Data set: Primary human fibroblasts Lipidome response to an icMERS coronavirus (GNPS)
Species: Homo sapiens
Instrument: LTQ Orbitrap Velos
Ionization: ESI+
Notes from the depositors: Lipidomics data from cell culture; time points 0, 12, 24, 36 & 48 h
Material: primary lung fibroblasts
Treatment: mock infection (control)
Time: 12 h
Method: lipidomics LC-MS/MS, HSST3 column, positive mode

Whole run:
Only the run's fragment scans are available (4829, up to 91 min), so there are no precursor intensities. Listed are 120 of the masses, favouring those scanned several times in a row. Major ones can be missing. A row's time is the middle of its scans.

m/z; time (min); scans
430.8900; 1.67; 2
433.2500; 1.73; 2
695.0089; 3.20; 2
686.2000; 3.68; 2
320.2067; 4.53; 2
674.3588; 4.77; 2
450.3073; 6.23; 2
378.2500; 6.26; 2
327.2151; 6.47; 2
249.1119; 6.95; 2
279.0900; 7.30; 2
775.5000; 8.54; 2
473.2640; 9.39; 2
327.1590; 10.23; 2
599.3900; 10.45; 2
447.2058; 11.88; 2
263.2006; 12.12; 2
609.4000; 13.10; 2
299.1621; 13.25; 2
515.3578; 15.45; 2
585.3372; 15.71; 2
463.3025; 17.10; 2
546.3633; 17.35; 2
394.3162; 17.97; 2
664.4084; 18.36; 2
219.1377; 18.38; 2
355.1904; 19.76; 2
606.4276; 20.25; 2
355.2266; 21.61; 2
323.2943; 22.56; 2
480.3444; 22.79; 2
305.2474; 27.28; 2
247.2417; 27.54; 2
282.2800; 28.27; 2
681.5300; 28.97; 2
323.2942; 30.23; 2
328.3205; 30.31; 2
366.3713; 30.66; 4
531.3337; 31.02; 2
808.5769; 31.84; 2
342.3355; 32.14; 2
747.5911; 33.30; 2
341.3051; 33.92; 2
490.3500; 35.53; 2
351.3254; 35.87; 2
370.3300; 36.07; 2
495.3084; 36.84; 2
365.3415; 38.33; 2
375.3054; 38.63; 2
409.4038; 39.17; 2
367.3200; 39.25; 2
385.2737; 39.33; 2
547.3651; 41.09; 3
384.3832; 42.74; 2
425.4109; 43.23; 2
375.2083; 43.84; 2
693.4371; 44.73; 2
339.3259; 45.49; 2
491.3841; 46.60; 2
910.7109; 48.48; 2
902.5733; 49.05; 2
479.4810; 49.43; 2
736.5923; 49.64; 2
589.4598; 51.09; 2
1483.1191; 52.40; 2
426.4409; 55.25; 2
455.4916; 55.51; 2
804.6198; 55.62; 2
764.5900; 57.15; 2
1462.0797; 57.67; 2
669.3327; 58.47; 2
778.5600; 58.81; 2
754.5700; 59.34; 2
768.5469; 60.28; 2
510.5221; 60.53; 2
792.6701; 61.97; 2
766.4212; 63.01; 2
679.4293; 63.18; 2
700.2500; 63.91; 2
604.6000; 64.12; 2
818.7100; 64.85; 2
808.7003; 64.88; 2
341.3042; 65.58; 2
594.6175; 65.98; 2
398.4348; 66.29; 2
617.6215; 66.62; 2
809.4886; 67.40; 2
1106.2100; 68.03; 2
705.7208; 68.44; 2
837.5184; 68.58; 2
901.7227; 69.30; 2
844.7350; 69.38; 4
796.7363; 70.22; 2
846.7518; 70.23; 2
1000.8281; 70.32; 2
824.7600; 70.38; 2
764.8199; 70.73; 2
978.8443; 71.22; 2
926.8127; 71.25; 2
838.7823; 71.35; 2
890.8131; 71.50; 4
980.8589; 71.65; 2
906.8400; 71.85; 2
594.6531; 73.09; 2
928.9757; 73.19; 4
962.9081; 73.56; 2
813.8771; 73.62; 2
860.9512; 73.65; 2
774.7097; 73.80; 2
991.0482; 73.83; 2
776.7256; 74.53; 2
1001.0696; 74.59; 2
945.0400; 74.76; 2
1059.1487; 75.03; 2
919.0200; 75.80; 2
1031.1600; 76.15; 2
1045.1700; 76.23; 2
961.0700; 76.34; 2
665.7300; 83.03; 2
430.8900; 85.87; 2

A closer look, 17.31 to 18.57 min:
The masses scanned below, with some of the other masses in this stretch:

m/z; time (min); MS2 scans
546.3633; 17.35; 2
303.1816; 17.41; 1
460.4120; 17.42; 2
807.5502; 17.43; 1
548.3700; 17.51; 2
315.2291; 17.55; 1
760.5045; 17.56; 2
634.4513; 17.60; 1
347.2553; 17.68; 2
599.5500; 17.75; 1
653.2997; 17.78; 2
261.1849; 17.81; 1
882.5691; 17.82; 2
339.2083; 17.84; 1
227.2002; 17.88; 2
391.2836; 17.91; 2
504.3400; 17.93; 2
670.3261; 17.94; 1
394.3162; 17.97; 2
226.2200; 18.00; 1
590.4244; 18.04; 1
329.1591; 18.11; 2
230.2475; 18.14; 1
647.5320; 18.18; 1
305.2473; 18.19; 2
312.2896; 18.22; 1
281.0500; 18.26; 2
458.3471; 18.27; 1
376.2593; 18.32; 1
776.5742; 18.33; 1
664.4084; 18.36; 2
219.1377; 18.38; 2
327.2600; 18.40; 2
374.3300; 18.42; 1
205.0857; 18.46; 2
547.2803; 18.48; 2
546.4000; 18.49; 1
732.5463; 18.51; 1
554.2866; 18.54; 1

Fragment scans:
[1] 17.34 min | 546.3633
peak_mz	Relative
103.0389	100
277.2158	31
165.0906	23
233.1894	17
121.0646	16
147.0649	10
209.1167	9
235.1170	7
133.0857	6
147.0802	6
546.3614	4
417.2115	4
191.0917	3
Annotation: Ion C28H52NO9+, likely [M+NH4]+ of C28H48O9; structure open. Class: Benzene and substituted derivatives.
Candidates for C28H48O9 [M+NH4]+, with the chance of each:
  0.21 CC(C)(C)CC(C)(C)c1ccc(OCCOCCOCCOCCOCCOCCOCC(=O)O)cc1 (in silico)
  0.79 none of these

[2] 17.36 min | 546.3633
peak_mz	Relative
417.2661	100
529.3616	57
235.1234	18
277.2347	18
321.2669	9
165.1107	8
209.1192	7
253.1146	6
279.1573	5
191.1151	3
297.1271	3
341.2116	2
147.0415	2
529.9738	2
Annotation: Composition C28H52NO9+; not identified further. Class: Benzene and substituted derivatives. This scan alone may not settle the call.

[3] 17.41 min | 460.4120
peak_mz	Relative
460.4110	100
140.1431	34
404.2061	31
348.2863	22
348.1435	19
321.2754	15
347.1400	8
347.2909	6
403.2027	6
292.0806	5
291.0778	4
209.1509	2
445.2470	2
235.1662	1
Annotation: Tentative composition C28H55NNaO2+.
Candidates for C28H55NO2 [M+Na]+, with the chance of each:
  0.39 (2,2,6,6-tetramethylpiperidin-4-yl) nonadecanoate, CCCCCCCCCCCCCCCCCCC(=O)OC1CC(C)(C)NC(C)(C)C1
  0.61 none of these

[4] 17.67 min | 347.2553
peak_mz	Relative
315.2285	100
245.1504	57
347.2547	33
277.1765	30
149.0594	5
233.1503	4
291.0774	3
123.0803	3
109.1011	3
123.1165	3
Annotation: Precursor loses CH4O to 315.2285. Formula candidates: C20H36NaO3+, score 0.10.

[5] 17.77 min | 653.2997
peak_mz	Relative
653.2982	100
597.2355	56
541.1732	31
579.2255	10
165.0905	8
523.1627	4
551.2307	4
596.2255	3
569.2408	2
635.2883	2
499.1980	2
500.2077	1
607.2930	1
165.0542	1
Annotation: Precursor loses C4H8 to 597.2355. Formula candidates: C29H49O16+, score 0.81. Top candidate: [M+H]+ of C29H48O16.

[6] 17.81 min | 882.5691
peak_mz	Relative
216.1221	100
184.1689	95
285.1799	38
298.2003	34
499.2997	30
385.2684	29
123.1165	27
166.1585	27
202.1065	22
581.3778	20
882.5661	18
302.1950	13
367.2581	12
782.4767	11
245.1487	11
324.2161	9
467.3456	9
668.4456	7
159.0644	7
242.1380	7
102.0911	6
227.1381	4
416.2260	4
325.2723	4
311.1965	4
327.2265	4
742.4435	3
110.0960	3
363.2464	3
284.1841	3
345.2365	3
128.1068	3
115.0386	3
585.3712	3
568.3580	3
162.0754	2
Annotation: By mass alone: 166.1585 C11H20N+, 123.1165 C9H15+.

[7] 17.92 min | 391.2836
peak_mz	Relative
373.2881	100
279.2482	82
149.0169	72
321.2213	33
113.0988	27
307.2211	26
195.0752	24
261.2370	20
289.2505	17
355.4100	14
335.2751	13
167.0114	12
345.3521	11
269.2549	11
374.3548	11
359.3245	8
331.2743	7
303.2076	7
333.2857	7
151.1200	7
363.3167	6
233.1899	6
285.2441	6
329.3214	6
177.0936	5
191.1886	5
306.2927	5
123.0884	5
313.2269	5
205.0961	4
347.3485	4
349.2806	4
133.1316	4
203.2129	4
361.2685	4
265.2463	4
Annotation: Assigned ions: 321.2213 C23H29O+, 303.2076 C23H27+, 289.2505 C20H33O+, 285.2441 C17H33O3+, 233.1899 C16H25O+. Tentative composition C24H39O4+. Some main peaks are unassigned, so the spectrum may be mixed.

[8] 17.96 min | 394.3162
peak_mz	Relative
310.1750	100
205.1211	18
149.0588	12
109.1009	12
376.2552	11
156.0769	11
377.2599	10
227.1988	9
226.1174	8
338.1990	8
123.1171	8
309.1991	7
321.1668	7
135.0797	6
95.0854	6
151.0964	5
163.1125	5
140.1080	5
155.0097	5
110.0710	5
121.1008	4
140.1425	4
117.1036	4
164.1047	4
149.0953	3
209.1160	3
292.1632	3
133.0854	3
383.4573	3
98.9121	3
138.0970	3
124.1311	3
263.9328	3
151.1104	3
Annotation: By mass alone: 123.1171 C9H15+, 109.1009 C8H13+, 95.0854 C7H11+.

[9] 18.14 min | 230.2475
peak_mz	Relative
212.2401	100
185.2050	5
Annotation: Tentative composition C14H32NO+.

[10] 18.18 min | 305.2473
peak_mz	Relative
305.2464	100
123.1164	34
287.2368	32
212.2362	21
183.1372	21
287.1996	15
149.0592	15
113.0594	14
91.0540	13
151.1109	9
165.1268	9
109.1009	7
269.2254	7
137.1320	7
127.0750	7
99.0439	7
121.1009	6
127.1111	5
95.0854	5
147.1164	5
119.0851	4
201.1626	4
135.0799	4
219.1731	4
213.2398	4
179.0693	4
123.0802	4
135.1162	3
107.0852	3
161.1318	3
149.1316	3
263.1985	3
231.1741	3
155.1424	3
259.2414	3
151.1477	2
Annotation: Precursor loses H2O to 287.2368, 2 H2O to 269.2254. Ion C20H33O2+, likely [M+H]+ of C20H32O2; structure open.

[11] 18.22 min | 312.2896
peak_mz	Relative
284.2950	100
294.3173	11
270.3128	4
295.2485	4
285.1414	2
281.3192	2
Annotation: Composition C19H38NO2+; not identified further.

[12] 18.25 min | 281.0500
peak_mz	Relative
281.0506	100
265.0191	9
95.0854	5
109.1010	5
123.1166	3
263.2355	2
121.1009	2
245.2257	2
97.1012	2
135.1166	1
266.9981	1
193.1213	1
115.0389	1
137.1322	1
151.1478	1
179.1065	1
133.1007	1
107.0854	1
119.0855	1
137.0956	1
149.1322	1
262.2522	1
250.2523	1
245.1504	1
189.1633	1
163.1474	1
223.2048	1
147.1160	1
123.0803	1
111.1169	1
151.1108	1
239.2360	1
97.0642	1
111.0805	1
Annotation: By mass alone: 119.0855 C9H11+, 115.0389 C5H7O3+, 107.0854 C8H11+, 95.0854 C7H11+.

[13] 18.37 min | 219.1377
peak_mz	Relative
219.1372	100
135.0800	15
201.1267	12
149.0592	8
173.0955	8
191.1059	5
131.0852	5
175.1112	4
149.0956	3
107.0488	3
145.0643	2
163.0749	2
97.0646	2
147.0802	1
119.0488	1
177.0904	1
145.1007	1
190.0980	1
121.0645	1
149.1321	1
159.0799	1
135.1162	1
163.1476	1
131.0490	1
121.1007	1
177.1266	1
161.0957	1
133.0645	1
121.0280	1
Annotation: Composition C14H19O2+; not identified further.

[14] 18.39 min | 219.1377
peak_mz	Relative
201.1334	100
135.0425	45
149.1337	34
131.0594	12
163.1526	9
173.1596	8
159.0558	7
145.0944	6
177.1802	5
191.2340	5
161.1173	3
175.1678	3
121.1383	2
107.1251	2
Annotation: Tentative composition C14H19O2+. This scan alone may not settle the call. Some main peaks are unassigned, so the spectrum may be mixed.

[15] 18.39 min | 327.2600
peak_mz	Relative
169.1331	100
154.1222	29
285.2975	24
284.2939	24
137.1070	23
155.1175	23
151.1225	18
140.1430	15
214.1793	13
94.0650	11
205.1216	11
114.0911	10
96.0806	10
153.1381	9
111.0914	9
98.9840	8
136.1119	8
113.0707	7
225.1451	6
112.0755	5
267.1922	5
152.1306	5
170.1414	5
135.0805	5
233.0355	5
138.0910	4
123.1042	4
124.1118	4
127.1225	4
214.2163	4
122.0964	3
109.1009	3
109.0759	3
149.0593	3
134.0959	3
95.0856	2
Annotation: By mass alone: 151.1225 C9H15N2+, 140.1430 C9H18N+, 137.1070 C8H13N2+, 96.0806 C6H10N+, 94.0650 C6H8N+.

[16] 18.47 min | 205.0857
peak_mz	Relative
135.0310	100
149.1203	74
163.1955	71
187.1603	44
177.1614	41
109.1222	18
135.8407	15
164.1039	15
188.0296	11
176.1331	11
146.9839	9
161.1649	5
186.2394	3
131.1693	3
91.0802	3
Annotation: Composition C12H13O3+; not identified further. This scan alone may not settle the call. Some main peaks are unassigned, so the spectrum may be mixed.

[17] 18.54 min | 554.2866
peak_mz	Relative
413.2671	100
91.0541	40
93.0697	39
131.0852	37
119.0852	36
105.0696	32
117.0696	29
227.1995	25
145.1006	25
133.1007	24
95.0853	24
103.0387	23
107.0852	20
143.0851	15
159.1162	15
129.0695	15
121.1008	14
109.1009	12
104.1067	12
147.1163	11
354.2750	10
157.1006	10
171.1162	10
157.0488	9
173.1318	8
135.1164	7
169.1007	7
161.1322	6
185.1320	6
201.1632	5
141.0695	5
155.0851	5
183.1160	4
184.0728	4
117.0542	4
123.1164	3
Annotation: Assigned ions: 131.0852 C10H11+, 119.0852 C9H11+, 93.0697 C7H9+, 91.0541 C7H7+. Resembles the [M+H]+ spectrum of LPE 22:6 (m/z 526.2928); the precursor differs by +CO. (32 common, 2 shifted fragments) Likely C28H44NO8P, observed as [M+H]+. The formula is firmer than the structure.

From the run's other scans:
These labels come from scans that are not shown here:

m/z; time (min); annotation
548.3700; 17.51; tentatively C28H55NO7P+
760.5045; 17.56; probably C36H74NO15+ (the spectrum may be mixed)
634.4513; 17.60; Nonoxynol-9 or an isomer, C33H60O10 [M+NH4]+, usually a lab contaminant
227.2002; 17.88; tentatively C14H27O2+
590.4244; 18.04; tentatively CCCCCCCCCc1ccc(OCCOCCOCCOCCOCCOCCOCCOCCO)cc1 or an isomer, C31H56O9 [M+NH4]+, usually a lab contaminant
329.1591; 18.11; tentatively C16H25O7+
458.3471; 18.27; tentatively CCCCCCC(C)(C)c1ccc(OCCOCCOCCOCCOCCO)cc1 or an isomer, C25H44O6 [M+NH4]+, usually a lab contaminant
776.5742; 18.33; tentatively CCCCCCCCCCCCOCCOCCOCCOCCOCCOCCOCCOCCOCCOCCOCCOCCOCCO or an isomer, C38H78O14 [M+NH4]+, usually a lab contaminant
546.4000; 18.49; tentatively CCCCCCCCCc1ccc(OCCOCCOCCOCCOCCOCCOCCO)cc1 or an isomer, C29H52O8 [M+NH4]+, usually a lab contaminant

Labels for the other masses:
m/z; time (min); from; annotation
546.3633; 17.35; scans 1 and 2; probably C28H48O9 [M+NH4]+, in a PEG-type series, so probably a contaminant
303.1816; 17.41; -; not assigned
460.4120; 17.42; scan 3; tentatively C28H55NNaO2+
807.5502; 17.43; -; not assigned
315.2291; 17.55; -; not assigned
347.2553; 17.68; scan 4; not assigned
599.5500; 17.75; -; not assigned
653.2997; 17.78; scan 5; not assigned
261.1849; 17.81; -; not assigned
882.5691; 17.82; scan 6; not assigned
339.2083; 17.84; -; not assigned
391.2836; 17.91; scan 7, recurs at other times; tentatively C24H39O4+ (the spectrum may be mixed) (perhaps background, or a peak's tail)
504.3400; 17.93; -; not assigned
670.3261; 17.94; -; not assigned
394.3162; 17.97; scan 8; not assigned
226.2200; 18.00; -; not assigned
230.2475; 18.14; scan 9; tentatively C14H32NO+
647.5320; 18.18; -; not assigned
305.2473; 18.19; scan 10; probably C20H32O2 [M+H]+
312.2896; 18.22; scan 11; C19H38NO2+
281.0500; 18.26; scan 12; not assigned
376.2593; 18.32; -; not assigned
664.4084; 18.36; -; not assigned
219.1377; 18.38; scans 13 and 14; C14H19O2+
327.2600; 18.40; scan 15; not assigned
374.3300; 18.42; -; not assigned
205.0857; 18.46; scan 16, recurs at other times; probably C12H13O3+ (the spectrum may be mixed) (perhaps background, or a peak's tail)
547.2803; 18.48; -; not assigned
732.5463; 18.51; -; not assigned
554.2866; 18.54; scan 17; probably C28H44NO8P [M+H]+